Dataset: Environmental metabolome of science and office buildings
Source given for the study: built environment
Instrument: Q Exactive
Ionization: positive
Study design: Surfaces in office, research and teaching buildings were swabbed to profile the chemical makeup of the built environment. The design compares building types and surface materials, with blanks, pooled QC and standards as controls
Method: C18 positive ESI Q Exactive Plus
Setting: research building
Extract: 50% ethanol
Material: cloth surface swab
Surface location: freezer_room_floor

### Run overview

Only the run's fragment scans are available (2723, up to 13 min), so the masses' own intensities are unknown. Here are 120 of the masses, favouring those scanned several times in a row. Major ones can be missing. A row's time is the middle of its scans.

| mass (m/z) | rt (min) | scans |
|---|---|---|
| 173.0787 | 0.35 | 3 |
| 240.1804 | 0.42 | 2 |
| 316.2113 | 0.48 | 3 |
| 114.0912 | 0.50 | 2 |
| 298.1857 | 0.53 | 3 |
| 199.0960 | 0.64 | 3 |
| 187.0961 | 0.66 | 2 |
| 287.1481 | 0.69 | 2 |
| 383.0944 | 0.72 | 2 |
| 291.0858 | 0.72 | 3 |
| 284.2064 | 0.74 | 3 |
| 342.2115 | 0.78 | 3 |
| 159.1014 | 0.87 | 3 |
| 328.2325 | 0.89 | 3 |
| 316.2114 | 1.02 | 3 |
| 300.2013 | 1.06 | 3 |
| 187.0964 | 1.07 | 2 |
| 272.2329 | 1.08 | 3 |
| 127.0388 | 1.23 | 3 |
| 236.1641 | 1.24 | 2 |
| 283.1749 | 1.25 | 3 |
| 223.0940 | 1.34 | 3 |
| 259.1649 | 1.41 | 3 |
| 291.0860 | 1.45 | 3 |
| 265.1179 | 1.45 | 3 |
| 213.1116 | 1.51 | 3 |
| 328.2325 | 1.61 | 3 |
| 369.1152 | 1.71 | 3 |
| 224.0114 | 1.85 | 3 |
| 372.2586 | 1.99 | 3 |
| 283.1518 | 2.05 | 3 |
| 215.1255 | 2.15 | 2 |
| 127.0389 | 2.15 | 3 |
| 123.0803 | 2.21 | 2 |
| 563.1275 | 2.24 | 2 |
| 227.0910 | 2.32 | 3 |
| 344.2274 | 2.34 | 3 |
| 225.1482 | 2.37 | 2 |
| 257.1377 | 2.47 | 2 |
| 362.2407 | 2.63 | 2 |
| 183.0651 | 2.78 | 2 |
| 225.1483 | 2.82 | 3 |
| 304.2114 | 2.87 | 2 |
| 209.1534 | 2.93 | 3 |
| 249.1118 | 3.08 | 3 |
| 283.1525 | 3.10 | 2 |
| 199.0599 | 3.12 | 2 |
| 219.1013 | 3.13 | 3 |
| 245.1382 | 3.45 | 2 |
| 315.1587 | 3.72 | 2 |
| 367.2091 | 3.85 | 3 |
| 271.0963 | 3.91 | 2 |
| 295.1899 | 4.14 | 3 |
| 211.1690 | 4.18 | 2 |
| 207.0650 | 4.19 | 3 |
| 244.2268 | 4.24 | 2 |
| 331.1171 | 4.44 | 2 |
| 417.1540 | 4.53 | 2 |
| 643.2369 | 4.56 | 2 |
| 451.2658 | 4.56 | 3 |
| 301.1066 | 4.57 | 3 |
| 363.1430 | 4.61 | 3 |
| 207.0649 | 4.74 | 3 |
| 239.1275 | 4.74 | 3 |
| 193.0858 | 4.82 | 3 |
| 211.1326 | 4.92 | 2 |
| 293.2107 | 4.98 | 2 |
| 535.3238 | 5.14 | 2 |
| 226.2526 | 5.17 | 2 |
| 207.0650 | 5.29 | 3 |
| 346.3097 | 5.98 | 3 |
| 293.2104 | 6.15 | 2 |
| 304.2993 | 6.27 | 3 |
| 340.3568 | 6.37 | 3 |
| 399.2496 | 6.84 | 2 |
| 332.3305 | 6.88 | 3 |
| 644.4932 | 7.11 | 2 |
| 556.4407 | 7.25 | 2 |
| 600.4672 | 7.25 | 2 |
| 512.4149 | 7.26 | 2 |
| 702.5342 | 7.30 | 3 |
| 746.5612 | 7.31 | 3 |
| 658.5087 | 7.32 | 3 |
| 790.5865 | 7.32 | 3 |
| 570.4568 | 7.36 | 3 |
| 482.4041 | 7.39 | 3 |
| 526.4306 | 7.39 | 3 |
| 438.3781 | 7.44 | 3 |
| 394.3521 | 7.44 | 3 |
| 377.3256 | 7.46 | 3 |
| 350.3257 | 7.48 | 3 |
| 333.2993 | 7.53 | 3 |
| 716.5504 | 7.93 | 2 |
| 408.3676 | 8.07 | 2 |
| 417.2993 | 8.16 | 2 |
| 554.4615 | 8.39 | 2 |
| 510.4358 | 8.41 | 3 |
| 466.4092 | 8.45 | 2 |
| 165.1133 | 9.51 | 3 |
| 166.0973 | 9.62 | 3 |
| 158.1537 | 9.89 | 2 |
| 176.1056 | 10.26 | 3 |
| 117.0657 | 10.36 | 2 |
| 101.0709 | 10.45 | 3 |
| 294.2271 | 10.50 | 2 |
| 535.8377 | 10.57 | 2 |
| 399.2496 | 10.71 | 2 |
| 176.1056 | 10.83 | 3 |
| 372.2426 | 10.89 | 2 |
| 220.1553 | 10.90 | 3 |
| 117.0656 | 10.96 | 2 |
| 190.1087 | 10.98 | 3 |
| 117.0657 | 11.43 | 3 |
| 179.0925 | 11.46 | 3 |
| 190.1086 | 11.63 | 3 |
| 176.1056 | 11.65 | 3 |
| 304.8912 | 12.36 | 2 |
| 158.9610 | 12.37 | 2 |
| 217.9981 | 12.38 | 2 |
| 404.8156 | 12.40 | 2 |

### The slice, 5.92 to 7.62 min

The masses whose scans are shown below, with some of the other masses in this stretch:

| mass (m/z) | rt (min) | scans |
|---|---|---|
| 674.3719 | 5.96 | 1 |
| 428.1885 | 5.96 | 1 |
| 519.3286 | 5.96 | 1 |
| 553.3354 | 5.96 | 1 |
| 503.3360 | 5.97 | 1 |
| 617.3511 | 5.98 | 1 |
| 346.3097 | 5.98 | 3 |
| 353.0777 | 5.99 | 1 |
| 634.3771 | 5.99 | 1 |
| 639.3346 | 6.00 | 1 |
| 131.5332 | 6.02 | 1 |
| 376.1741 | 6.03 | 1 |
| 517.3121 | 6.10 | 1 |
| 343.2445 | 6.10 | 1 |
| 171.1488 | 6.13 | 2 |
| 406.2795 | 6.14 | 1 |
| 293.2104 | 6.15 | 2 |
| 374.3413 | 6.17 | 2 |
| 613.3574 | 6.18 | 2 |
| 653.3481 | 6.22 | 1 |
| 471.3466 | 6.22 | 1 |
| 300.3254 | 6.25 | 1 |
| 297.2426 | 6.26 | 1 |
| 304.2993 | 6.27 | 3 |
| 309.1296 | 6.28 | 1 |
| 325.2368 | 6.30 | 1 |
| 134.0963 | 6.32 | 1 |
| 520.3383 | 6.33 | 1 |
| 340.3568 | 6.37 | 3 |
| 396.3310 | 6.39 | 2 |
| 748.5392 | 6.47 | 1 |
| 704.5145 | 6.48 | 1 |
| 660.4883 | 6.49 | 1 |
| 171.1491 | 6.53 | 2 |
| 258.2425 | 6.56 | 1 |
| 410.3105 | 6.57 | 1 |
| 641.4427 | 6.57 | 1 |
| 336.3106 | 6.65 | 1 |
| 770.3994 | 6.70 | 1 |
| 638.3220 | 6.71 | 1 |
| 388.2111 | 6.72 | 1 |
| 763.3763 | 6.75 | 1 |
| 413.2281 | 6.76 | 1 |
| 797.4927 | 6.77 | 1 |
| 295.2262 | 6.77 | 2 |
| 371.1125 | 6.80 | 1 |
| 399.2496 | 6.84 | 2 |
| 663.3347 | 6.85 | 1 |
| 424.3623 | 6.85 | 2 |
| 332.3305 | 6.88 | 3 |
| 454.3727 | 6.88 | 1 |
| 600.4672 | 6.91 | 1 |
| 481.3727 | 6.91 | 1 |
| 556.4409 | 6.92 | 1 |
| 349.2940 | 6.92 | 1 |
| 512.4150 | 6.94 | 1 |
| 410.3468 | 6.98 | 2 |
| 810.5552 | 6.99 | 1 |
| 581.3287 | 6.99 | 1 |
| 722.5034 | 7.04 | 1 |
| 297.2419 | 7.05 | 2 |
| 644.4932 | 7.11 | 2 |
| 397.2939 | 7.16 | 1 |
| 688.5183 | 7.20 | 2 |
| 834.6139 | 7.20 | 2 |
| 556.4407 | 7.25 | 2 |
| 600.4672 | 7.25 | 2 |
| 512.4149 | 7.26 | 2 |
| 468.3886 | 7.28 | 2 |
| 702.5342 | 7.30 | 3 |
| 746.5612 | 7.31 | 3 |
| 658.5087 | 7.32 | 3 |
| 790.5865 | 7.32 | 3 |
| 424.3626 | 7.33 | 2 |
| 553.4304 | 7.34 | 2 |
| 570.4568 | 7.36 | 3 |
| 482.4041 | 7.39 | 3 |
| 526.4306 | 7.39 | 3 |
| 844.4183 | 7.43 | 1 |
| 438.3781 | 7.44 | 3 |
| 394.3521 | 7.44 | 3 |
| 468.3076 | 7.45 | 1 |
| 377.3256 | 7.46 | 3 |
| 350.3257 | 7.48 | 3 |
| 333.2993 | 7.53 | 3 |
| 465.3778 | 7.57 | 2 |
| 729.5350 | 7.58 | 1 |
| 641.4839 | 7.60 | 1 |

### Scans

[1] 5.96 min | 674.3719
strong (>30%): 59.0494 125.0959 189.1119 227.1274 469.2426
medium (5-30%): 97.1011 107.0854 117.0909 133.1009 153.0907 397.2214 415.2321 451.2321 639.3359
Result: Best ion formula, uncertain: C33H56NO13+. This ion alone may not settle the call.
Fragment ions: 639.3359 = C33H51O12+ (H2O + NH3 lost); 469.2426 = C24H37O9+; 451.2321 = C24H35O8+; 415.2321 = C21H35O8+; 397.2214 = C21H33O7+; 227.1274 = C12H19O4+; 189.1119 = C9H17O4+; 153.0907 = C9H13O2+; 133.1009 = C10H13+; 125.0959 = C8H13O+; 117.0909 = C6H13O2+; 107.0854 = C8H11+; 97.1011 = C7H13+; 59.0494 = C3H7O+

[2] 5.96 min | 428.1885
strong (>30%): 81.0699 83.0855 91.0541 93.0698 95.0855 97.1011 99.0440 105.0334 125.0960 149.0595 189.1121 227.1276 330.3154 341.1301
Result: Fragments with one fitting formula: 125.0960 C8H13O+, 99.0440 C5H7O2+, 97.1011 C7H13+, 95.0855 C7H11+, 93.0698 C7H9+, 91.0541 C7H7+, 83.0855 C6H11+, 81.0699 C6H9+. Possible markers: 91.0541 (benzyl or tropylium). No confident formula. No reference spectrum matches.

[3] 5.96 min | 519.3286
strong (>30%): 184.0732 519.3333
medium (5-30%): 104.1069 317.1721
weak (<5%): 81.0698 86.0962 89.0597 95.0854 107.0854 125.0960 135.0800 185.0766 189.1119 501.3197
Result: Fragments with one fitting formula: 135.0800 C9H11O+, 125.0960 C8H13O+, 107.0854 C8H11+, 104.1069 C5H14NO+, 95.0854 C7H11+, 89.0597 C4H9O2+, 86.0962 C5H12N+, 81.0698 C6H9+. Possible markers: 104.1069 (choline). No confident formula. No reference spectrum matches.

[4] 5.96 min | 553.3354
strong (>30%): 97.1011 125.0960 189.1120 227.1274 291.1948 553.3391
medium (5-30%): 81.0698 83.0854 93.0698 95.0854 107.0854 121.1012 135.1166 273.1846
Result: Ranked ion formulas (unconfirmed): C30H49O9+, score 0.81. If C30H49O9+: fragment formulas: 291.1948 C18H27O3+, 273.1846 C18H25O2+, 227.1274 C12H19O4+, 189.1120 C9H17O4+, 135.1166 C10H15+, 125.0960 C8H13O+, 121.1012 C9H13+, 107.0854 C8H11+, 97.1011 C7H13+, 95.0854 C7H11+, 93.0698 C7H9+, 83.0854 C6H11+, 81.0698 C6H9+. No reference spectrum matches.

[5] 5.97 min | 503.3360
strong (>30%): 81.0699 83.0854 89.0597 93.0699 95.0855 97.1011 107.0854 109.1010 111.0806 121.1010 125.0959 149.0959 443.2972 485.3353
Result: Composition C30H47O6+; not identified further. A better scan would help confirm this.
Fragment ions: 149.0959 = C10H13O+; 125.0959 = C8H13O+; 121.1010 = C9H13+; 111.0806 = C7H11O+; 109.1010 = C8H13+; 107.0854 = C8H11+; 97.1011 = C7H13+; 95.0855 = C7H11+; 93.0699 = C7H9+; 83.0854 = C6H11+; 81.0699 = C6H9+

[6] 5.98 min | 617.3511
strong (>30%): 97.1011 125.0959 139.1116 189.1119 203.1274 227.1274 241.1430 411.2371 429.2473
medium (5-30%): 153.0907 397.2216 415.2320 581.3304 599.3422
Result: Best ion formula, uncertain: C31H53O12+.
Fragment ions: 599.3422 = C31H51O11+ (H2O lost); 581.3304 = C31H49O10+ (2 H2O lost); 429.2473 = C22H37O8+; 415.2320 = C21H35O8+; 411.2371 = C22H35O7+; 397.2216 = C21H33O7+; 241.1430 = C13H21O4+; 227.1274 = C12H19O4+; 203.1274 = C10H19O4+; 189.1119 = C9H17O4+; 153.0907 = C9H13O2+; 139.1116 = C9H15O+; 125.0959 = C8H13O+; 97.1011 = C7H13+

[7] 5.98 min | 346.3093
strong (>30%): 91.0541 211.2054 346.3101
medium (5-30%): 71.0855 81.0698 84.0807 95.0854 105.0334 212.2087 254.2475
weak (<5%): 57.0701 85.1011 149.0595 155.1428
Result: C23H40NO+; most likely C23H40NO as [M]+. No structure assigned.
Fragment ions: 346.3101 = C23H40NO+ precursor; 254.2475 = C16H32NO+ (C7H8 lost); 211.2054 = C14H27O+; 155.1428 = C10H19O+; 105.0334 = C7H5O+; 95.0854 = C7H11+; 91.0541 = C7H7+; 85.1011 = C6H13+; 84.0807 = C5H10N+; 81.0698 = C6H9+; 71.0855 = C5H11+; 57.0701 = C4H9+
Structure candidates for C23H40NO [M]+, most likely first: CCCCCCCCCC(=O)CCCC[N+](C)(C)Cc1ccccc1 (in silico) (0.19); none of these (0.81)

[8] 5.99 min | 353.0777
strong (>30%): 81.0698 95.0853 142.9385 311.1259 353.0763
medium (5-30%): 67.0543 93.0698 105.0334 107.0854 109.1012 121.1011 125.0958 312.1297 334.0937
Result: C18H18KO5+; most likely C18H18O5 as [M+K]+. No structure assigned. A better scan would help confirm this.
Fragment ions: 353.0763 = C18H18KO5+ precursor; 125.0958 = C8H13O+; 121.1011 = C9H13+; 109.1012 = C8H13+; 107.0854 = C8H11+; 105.0334 = C7H5O+; 95.0853 = C7H11+; 93.0698 = C7H9+; 81.0698 = C6H9+; 67.0543 = C5H7+

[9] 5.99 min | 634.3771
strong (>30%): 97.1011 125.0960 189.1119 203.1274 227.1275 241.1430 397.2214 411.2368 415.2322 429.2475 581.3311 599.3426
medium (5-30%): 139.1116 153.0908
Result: Best ion formula, uncertain: C31H56NO12+.
Fragment ions: 599.3426 = C31H51O11+ (H2O + NH3 lost); 581.3311 = C31H49O10+ (2 H2O + NH3 lost); 429.2475 = C22H37O8+; 415.2322 = C21H35O8+; 411.2368 = C22H35O7+; 397.2214 = C21H33O7+; 241.1430 = C13H21O4+; 227.1275 = C12H19O4+; 203.1274 = C10H19O4+; 189.1119 = C9H17O4+; 153.0908 = C9H13O2+; 139.1116 = C9H15O+; 125.0960 = C8H13O+; 97.1011 = C7H13+

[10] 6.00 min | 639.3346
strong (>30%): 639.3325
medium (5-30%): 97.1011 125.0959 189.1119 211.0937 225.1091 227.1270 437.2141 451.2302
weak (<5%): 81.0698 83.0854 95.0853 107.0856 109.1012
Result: Best ion formula, uncertain: C31H52NaO12+.
Fragment ions: 639.3325 = C31H52NaO12+ precursor; 451.2302 = C22H36NaO8+; 437.2141 = C21H34NaO8+; 227.1270 = C12H19O4+; 225.1091 = C10H18NaO4+; 211.0937 = C9H16NaO4+; 189.1119 = C9H17O4+; 125.0959 = C8H13O+; 109.1012 = C8H13+; 107.0856 = C8H11+; 97.1011 = C7H13+; 95.0853 = C7H11+; 83.0854 = C6H11+; 81.0698 = C6H9+

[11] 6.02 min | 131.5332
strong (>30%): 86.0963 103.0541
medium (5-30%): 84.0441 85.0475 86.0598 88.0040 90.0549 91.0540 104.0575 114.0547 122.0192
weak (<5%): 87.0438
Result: No confident formula. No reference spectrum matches.

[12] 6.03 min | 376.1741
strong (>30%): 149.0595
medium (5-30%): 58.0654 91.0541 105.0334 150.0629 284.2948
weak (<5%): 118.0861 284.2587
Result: [M+NH4]+ of C20H22O6, probably Triethylene glycol dibenzoate, O=C(OCCOCCOCCOC(=O)c1ccccc1)c1ccccc1. Class: Benzene and substituted derivatives.
Fragment ions: 149.0595 = C9H9O2+ (*CCOC(=O)c1ccccc1); 105.0334 = C7H5O+ benzoyl; 91.0541 = C7H7+
Structure candidates for C20H22O6 [M+NH4]+, most likely first: Triethylene glycol dibenzoate, O=C(OCCOCCOCCOC(=O)c1ccccc1)c1ccccc1 (0.81); none of these (0.19)

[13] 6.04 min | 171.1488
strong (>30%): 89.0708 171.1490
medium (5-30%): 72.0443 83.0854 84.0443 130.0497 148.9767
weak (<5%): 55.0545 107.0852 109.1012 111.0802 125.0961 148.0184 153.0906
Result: C9H19N2O+; most likely C9H18N2O as [M+H]+. No structure assigned.
Fragment ions: 171.1490 = C9H19N2O+ precursor; 125.0961 = C8H13O+ (CH6N2 lost); 111.0802 = C7H11O+ (C2H8N2 lost); 109.1012 = C8H13+ (CH6N2O lost); 107.0852 = C8H11+; 89.0708 = C3H9N2O+ (C6H10 lost); 84.0443 = C4H6NO+ (C5H13N lost); 83.0854 = C6H11+ (C3H8N2O lost); 72.0443 = C3H6NO+ (C6H13N lost); 55.0545 = C4H7+
Structure candidates for C9H18N2O [M+H]+, most likely first: 3-Cyclohexyl-1,1-dimethylurea, CN(C)C(=O)NC1CCCCC1 (0.14); none of these (0.86)

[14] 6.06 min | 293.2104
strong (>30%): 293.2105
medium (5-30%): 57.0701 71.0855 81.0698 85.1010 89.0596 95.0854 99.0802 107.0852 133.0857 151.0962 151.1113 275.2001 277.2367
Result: Composition C18H29O3+; not identified further.
Fragment ions: 293.2105 = C18H29O3+ precursor; 275.2001 = C18H27O2+ (H2O lost); 151.1113 = C10H15O+; 107.0852 = C8H11+; 99.0802 = C6H11O+; 95.0854 = C7H11+; 85.1010 = C6H13+; 81.0698 = C6H9+; 71.0855 = C5H11+; 57.0701 = C4H9+

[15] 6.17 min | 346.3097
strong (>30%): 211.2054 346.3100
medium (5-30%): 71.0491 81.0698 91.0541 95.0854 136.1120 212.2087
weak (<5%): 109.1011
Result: C23H40NO+; most likely C23H40NO as [M]+. No structure assigned. Class: Benzene and substituted derivatives.
Fragment ions: 346.3100 = C23H40NO+ precursor; 211.2054 = C14H27O+; 136.1120 = C9H14N+; 109.1011 = C8H13+; 95.0854 = C7H11+; 91.0541 = C7H7+; 81.0698 = C6H9+; 71.0491 = C4H7O+
Structure candidates for C23H40NO [M]+, most likely first: CCCCCCCCCCC(=O)CCC[N+](C)(C)Cc1ccccc1 (in silico) (0.17); none of these (0.83)

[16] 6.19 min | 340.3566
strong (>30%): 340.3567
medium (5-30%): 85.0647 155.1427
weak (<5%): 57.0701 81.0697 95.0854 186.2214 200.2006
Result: C22H46NO+; most likely C22H46NO as [M]+. No structure assigned.
Fragment ions: 340.3567 = C22H46NO+ precursor; 200.2006 = C12H26NO+; 186.2214 = C12H28N+; 155.1427 = C10H19O+; 95.0854 = C7H11+; 85.0647 = C5H9O+; 81.0697 = C6H9+; 57.0701 = C4H9+

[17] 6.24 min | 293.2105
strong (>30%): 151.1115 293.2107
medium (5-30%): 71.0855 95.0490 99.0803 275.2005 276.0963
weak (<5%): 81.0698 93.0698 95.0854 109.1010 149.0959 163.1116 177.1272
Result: Composition C18H29O3+; not identified further.
Fragment ions: 293.2107 = C18H29O3+ precursor; 275.2005 = C18H27O2+ (H2O lost); 177.1272 = C12H17O+; 163.1116 = C11H15O+; 151.1115 = C10H15O+; 149.0959 = C10H13O+; 109.1010 = C8H13+; 99.0803 = C6H11O+; 95.0854 = C7H11+; 95.0490 = C6H7O+; 93.0698 = C7H9+; 81.0698 = C6H9+; 71.0855 = C5H11+

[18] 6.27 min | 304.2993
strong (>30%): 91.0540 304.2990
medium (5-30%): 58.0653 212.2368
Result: Composition C21H38N+; not identified further. Class: Benzene and substituted derivatives.
Fragment ions: 304.2990 = C21H38N+ precursor; 212.2368 = C14H30N+ (C7H8 lost); 91.0540 = C7H7+; 58.0653 = C3H8N+

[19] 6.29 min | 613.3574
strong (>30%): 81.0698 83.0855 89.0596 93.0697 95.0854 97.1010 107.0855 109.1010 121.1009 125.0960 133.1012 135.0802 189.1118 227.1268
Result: Best ion formula, uncertain: C32H53O11+. This ion alone may not settle the call.
Fragment ions: 227.1268 = C12H19O4+; 189.1118 = C9H17O4+; 135.0802 = C9H11O+; 133.1012 = C10H13+; 125.0960 = C8H13O+; 121.1009 = C9H13+; 109.1010 = C8H13+; 107.0855 = C8H11+; 97.1010 = C7H13+; 95.0854 = C7H11+; 93.0697 = C7H9+; 89.0596 = C4H9O2+; 83.0855 = C6H11+; 81.0698 = C6H9+

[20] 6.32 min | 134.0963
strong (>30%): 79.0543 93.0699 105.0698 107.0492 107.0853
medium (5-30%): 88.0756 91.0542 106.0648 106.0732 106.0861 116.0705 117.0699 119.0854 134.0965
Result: Composition C9H12N+; not identified further.
Fragment ions: 134.0965 = C9H12N+ precursor; 117.0699 = C9H9+ (NH3 lost); 107.0853 = C8H11+ (HCN lost); 106.0648 = C7H8N+ (C2H4 lost); 105.0698 = C8H9+ (CH3N lost); 93.0699 = C7H9+ (C2H3N lost); 91.0542 = C7H7+ (C2H5N lost); 79.0543 = C6H7+ (C3H5N lost)

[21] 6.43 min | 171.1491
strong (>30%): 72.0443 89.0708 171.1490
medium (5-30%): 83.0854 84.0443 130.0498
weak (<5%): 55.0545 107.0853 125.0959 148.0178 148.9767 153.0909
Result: C9H19N2O+; most likely C9H18N2O as [M+H]+. No structure assigned.
Fragment ions: 171.1490 = C9H19N2O+ precursor; 125.0959 = C8H13O+ (CH6N2 lost); 107.0853 = C8H11+; 89.0708 = C3H9N2O+ (C6H10 lost); 84.0443 = C4H6NO+ (C5H13N lost); 83.0854 = C6H11+ (C3H8N2O lost); 72.0443 = C3H6NO+ (C6H13N lost); 55.0545 = C4H7+
Structure candidates for C9H18N2O [M+H]+, most likely first: 3-Cyclohexyl-1,1-dimethylurea, CN(C)C(=O)NC1CCCCC1 (0.14); none of these (0.86)

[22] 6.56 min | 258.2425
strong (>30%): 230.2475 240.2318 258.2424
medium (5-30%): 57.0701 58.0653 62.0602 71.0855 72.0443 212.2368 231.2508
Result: C15H32NO2+; most likely C15H31NO2 as [M+H]+. No structure assigned. Class: Carboxylic acids and derivatives.
Fragment ions: 258.2424 = C15H32NO2+ precursor; 240.2318 = C15H30NO+ (H2O lost); 230.2475 = C14H32NO+ (CO lost); 212.2368 = C14H30N+ (CH2O2 lost); 72.0443 = C3H6NO+; 71.0855 = C5H11+; 62.0602 = C2H8NO+; 58.0653 = C3H8N+; 57.0701 = C4H9+
Structure candidates for C15H31NO2 [M+H]+, most likely first: CCCCCCCCCCCCN(C=O)CCO (in silico) (0.20); none of these (0.80)

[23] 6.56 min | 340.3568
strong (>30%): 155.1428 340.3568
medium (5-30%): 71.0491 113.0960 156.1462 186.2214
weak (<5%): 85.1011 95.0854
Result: Composition C22H46NO+; not identified further.
Fragment ions: 340.3568 = C22H46NO+ precursor; 186.2214 = C12H28N+; 155.1428 = C10H19O+; 113.0960 = C7H13O+; 95.0854 = C7H11+; 85.1011 = C6H13+; 71.0491 = C4H7O+

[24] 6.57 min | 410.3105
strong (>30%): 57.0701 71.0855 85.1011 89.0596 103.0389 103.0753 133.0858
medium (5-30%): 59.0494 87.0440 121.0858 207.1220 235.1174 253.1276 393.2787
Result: C20H44NO7+; most likely C20H40O7 as [M+NH4]+. No structure assigned.
Fragment ions: 253.1276 = C10H21O7+; 207.1220 = C9H19O5+; 133.0858 = C6H13O3+; 121.0858 = C5H13O3+; 103.0753 = C5H11O2+; 103.0389 = C4H7O3+; 89.0596 = C4H9O2+; 87.0440 = C4H7O2+; 85.1011 = C6H13+; 71.0855 = C5H11+; 59.0494 = C3H7O+; 57.0701 = C4H9+
Structure candidates for C20H40O7 [M+NH4]+, most likely first: 2-[2-[2-[2-(2-decoxyethoxy)ethoxy]ethoxy]ethoxy]acetic acid, CCCCCCCCCCOCCOCCOCCOCCOCC(=O)O (0.27); none of these (0.73)

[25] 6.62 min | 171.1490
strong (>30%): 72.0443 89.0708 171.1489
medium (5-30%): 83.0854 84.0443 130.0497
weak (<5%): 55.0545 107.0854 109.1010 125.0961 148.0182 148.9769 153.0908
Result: C9H19N2O+; most likely C9H18N2O as [M+H]+. No structure assigned.
Fragment ions: 171.1489 = C9H19N2O+ precursor; 125.0961 = C8H13O+ (CH6N2 lost); 109.1010 = C8H13+ (CH6N2O lost); 107.0854 = C8H11+; 89.0708 = C3H9N2O+ (C6H10 lost); 84.0443 = C4H6NO+ (C5H13N lost); 83.0854 = C6H11+ (C3H8N2O lost); 72.0443 = C3H6NO+ (C6H13N lost); 55.0545 = C4H7+
Structure candidates for C9H18N2O [M+H]+, most likely first: 3-Cyclohexyl-1,1-dimethylurea, CN(C)C(=O)NC1CCCCC1 (0.14); none of these (0.86)

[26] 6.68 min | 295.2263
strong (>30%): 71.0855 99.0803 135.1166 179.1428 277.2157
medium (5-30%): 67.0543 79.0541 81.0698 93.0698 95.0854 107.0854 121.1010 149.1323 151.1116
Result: Lipid FA 18:3;O (C18H30O3, [M+H]+), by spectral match. Only the carbons, unsaturation and extra oxygens of the chain are known. Class: fatty acid.
Fragment ions: 277.2157 = C18H29O2+ (H2O lost); 179.1428 = C12H19O+; 151.1116 = C10H15O+; 149.1323 = C11H17+; 135.1166 = C10H15+; 121.1010 = C9H13+; 107.0854 = C8H11+; 99.0803 = C6H11O+; 95.0854 = C7H11+; 93.0698 = C7H9+; 81.0698 = C6H9+; 79.0541 = C6H7+; 71.0855 = C5H11+; 67.0543 = C5H7+

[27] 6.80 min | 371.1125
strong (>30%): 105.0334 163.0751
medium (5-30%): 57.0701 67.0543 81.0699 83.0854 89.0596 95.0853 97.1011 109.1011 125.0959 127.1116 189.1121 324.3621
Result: Ranked ion formulas (unconfirmed): C20H19O7+, score 0.78. If C20H19O7+: fragment formulas: 163.0751 C10H11O2+, 125.0959 C8H13O+, 109.1011 C8H13+, 105.0334 C7H5O+, 95.0853 C7H11+, 89.0596 C4H9O2+, 83.0854 C6H11+, 81.0699 C6H9+, 67.0543 C5H7+, 57.0701 C4H9+. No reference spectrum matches.

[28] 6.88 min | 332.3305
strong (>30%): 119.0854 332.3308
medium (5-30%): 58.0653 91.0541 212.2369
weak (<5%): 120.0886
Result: Composition C23H42N+; not identified further. Class: Benzene and substituted derivatives.
Fragment ions: 332.3308 = C23H42N+ precursor; 212.2369 = C14H30N+; 119.0854 = C9H11+; 91.0541 = C7H7+; 58.0653 = C3H8N+

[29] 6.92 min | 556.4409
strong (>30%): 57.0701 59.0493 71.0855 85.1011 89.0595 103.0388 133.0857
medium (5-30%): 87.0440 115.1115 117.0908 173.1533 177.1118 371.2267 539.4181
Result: Composition C28H62NO9+; not identified further. Class: Organooxygen compounds.
Fragment ions: 371.2267 = C16H35O9+; 177.1118 = C8H17O4+; 173.1533 = C10H21O2+; 133.0857 = C6H13O3+; 117.0908 = C6H13O2+; 115.1115 = C7H15O+; 103.0388 = C4H7O3+; 89.0595 = C4H9O2+; 87.0440 = C4H7O2+; 85.1011 = C6H13+; 71.0855 = C5H11+; 59.0493 = C3H7O+; 57.0701 = C4H9+

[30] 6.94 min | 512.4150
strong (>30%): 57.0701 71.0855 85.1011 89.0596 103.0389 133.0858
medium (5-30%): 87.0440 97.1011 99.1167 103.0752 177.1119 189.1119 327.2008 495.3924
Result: Composition C26H58NO8+; not identified further. Class: Organooxygen compounds.
Fragment ions: 327.2008 = C14H31O8+; 189.1119 = C9H17O4+; 177.1119 = C8H17O4+; 133.0858 = C6H13O3+; 103.0752 = C5H11O2+; 103.0389 = C4H7O3+; 99.1167 = C7H15+; 97.1011 = C7H13+; 89.0596 = C4H9O2+; 87.0440 = C4H7O2+; 85.1011 = C6H13+; 71.0855 = C5H11+; 57.0701 = C4H9+

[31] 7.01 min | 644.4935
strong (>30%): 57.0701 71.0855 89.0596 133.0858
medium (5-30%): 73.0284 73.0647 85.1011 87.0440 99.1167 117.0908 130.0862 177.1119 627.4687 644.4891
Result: Composition C32H70NO11+; not identified further. Class: Organooxygen compounds.
Fragment ions: 644.4891 = C32H70NO11+ precursor; 627.4687 = C32H67O11+ (NH3 lost); 177.1119 = C8H17O4+; 133.0858 = C6H13O3+; 117.0908 = C6H13O2+; 99.1167 = C7H15+; 89.0596 = C4H9O2+; 87.0440 = C4H7O2+; 85.1011 = C6H13+; 73.0647 = C4H9O+; 73.0284 = C3H5O2+; 71.0855 = C5H11+; 57.0701 = C4H9+

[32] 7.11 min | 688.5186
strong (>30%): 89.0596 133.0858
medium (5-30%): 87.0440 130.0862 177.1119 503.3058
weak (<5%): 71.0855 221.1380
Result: Best ion formula, uncertain: C34H74NO12+. Class: Organooxygen compounds.
Fragment ions: 503.3058 = C22H47O12+; 221.1380 = C10H21O5+; 177.1119 = C8H17O4+; 133.0858 = C6H13O3+; 89.0596 = C4H9O2+; 87.0440 = C4H7O2+; 71.0855 = C5H11+

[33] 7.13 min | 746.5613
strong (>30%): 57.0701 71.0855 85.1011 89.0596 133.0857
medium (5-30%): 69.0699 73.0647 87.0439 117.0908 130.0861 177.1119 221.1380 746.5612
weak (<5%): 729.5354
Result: C37H80NO13+; most likely C37H76O13 as [M+NH4]+. No structure assigned. Class: Organooxygen compounds.
Fragment ions: 746.5612 = C37H80NO13+ precursor; 729.5354 = C37H77O13+ (NH3 lost); 221.1380 = C10H21O5+; 177.1119 = C8H17O4+; 133.0857 = C6H13O3+; 117.0908 = C6H13O2+; 89.0596 = C4H9O2+; 87.0439 = C4H7O2+; 85.1011 = C6H13+; 73.0647 = C4H9O+; 71.0855 = C5H11+; 69.0699 = C5H9+; 57.0701 = C4H9+

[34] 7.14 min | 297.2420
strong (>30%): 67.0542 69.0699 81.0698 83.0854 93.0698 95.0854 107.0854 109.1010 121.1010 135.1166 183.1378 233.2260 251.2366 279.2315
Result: Composition C18H33O3+; not identified further.
Fragment ions: 279.2315 = C18H31O2+ (H2O lost); 251.2366 = C17H31O+ (CH2O2 lost); 233.2260 = C17H29+ (CH2O2 + H2O lost); 183.1378 = C11H19O2+; 135.1166 = C10H15+; 121.1010 = C9H13+; 109.1010 = C8H13+; 107.0854 = C8H11+; 95.0854 = C7H11+; 93.0698 = C7H9+; 83.0854 = C6H11+; 81.0698 = C6H9+; 69.0699 = C5H9+; 67.0542 = C5H7+

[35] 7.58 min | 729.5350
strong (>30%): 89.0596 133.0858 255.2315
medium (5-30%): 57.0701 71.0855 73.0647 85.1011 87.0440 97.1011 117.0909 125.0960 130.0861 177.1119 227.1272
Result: Composition C37H77O13+; not identified further. Class: Organooxygen compounds. A better scan would help confirm this.
Fragment ions: 255.2315 = C16H31O2+; 227.1272 = C12H19O4+; 177.1119 = C8H17O4+; 133.0858 = C6H13O3+; 125.0960 = C8H13O+; 117.0909 = C6H13O2+; 97.1011 = C7H13+; 89.0596 = C4H9O2+; 87.0440 = C4H7O2+; 85.1011 = C6H13+; 73.0647 = C4H9O+; 71.0855 = C5H11+; 57.0701 = C4H9+

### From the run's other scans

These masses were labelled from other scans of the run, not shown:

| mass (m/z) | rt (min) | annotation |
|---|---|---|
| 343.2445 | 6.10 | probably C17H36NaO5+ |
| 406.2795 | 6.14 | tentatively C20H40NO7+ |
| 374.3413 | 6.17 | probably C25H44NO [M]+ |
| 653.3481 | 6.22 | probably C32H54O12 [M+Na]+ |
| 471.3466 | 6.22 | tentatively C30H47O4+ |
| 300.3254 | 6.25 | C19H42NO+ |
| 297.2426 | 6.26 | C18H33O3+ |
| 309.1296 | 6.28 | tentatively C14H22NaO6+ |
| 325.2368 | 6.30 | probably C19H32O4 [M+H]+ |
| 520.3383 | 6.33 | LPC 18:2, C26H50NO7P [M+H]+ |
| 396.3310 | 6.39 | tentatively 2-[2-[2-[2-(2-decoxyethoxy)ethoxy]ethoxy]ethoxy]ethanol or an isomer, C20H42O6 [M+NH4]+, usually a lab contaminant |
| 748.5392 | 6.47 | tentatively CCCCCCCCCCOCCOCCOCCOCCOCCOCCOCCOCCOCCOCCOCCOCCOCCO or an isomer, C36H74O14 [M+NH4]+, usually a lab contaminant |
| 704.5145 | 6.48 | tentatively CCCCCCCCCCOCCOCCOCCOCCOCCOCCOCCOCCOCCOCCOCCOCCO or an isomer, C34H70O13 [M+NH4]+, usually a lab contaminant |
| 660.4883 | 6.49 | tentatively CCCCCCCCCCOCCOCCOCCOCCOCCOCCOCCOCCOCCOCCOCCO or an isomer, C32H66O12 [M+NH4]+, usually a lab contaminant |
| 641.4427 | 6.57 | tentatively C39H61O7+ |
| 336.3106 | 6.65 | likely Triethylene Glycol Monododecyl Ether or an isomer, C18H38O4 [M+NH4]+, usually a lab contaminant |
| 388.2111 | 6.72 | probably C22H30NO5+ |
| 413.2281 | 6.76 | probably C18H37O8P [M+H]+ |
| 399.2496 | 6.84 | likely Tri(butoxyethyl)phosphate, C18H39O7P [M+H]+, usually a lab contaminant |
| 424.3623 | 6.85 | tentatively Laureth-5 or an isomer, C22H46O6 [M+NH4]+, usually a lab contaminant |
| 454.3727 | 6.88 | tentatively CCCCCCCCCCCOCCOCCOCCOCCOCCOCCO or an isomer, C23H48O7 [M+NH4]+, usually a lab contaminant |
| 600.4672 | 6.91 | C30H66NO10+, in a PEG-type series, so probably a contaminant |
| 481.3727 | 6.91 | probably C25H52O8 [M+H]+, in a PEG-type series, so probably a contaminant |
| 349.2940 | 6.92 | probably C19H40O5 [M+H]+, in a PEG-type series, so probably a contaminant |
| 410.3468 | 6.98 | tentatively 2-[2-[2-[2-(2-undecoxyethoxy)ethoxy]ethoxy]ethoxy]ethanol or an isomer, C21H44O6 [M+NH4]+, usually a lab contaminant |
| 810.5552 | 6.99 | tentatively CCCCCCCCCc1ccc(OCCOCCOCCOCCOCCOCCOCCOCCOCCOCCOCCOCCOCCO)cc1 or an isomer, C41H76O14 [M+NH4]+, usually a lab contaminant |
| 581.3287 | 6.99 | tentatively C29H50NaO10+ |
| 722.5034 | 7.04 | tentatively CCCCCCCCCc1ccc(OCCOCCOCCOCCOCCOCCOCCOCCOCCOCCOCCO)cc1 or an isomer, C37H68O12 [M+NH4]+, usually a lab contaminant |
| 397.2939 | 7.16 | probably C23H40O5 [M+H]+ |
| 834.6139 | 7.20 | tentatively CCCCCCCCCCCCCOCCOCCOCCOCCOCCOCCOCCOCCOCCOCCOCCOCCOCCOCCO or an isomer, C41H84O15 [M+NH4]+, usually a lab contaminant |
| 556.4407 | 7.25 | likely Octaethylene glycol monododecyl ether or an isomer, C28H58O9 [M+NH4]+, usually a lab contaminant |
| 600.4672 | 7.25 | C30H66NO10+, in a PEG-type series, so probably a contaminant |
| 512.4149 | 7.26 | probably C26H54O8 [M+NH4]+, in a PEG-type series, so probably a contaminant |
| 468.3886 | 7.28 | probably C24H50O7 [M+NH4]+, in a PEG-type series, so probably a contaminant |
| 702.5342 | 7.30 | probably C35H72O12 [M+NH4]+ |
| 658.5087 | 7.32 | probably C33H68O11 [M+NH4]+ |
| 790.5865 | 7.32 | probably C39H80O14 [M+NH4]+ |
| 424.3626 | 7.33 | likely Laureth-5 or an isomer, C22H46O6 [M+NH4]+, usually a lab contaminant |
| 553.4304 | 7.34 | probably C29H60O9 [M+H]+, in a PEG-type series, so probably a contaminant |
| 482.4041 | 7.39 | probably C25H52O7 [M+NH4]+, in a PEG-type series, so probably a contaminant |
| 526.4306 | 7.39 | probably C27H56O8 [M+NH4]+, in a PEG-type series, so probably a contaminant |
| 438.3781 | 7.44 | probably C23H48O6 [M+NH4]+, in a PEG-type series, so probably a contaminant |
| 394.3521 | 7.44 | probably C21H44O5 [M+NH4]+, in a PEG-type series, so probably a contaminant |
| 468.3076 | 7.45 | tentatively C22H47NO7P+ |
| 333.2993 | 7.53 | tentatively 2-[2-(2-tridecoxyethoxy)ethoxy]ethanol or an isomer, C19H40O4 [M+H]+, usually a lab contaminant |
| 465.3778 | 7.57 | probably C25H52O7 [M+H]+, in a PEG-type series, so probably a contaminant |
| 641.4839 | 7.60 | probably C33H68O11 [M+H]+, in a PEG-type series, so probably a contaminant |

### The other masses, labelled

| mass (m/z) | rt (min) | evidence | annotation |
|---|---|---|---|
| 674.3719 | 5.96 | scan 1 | tentatively C33H56NO13+ |
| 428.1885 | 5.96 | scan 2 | no label |
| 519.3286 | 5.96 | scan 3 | no label |
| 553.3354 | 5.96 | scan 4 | no label |
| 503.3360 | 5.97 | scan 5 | probably C30H47O6+ |
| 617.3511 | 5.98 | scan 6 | tentatively C31H53O12+ |
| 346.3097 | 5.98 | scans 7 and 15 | probably C23H40NO [M]+ |
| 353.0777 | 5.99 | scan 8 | probably C18H18O5 [M+K]+ |
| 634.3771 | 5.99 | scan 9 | tentatively C31H56NO12+ |
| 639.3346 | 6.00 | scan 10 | tentatively C31H52NaO12+ |
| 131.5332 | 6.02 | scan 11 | no label |
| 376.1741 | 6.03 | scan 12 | likely Triethylene glycol dibenzoate, C20H22O6 [M+NH4]+, usually a lab contaminant |
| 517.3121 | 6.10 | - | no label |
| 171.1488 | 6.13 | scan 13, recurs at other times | probably C9H18N2O [M+H]+ (perhaps background, or a peak's tail) |
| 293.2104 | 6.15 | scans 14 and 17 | C18H29O3+ |
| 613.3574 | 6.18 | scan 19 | tentatively C32H53O11+ |
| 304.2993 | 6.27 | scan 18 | C21H38N+ |
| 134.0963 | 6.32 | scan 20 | C9H12N+ |
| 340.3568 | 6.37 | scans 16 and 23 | probably C22H46NO [M]+ |
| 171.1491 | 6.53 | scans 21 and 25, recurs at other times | probably C9H18N2O [M+H]+ (perhaps background, or a peak's tail) |
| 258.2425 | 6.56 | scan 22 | probably C15H31NO2 [M+H]+ |
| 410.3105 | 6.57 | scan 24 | probably C20H40O7 [M+NH4]+ |
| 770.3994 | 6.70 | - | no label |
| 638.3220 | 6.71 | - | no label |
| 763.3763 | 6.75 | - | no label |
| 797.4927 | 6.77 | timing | probably [2M+H]+ of the molecule that gives 399.2496 (likely Tri(butoxyethyl)phosphate), usually a lab contaminant |
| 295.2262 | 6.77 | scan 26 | putatively FA 18:3;O, C18H30O3 [M+H]+ |
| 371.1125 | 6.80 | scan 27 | no label |
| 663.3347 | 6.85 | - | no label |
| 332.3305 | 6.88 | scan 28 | C23H42N+ |
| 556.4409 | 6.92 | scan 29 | C28H62NO9+, in a PEG-type series, so probably a contaminant |
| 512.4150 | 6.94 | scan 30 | C26H58NO8+, in a PEG-type series, so probably a contaminant |
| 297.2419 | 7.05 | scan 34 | C18H33O3+ |
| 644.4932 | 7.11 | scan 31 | C32H70NO11+, in a PEG-type series, so probably a contaminant |
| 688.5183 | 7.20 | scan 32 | tentatively C34H74NO12+, in a PEG-type series, so probably a contaminant |
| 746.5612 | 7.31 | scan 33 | probably C37H76O13 [M+NH4]+ |
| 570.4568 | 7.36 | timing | probably [M+NH4]+ of the molecule that gives 553.4304 (C29H60O9), in a PEG-type series, so probably a contaminant |
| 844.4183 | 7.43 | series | probably an ethoxylated polymer, one of a series with steps of C2H4O |
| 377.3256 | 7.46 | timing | probably [M+H]+ of the molecule that gives 394.3521 (C21H44O5), in a PEG-type series, so probably a contaminant |
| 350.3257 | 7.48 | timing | probably [M+NH4]+ of the molecule that gives 333.2993 (tentatively 2-[2-(2-tridecoxyethoxy)ethoxy]ethanol or an isomer), usually a lab contaminant |
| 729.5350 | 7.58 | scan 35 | probably C37H77O13+, in a PEG-type series, so probably a contaminant |

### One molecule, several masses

- At 6.84 min, 2 masses probably come from one molecule, likely Tri(butoxyethyl)phosphate (C18H39O7P), usually a lab contaminant: 399.2496 [M+H]+ and 797.4927 [2M+H]+.
- At 7.34 min, 2 masses probably come from one molecule, C29H60O9, in a PEG-type series, so probably a contaminant: 553.4304 [M+H]+ and 570.4568 [M+NH4]+.
- At 7.44 min, 2 masses probably come from one molecule, C21H44O5, in a PEG-type series, so probably a contaminant: 394.3521 [M+NH4]+ and 377.3256 [M+H]+.
- At 7.53 min, 2 masses probably come from one molecule, tentatively 2-[2-(2-tridecoxyethoxy)ethoxy]ethanol or an isomer (C19H40O4), usually a lab contaminant: 333.2993 [M+H]+ and 350.3257 [M+NH4]+.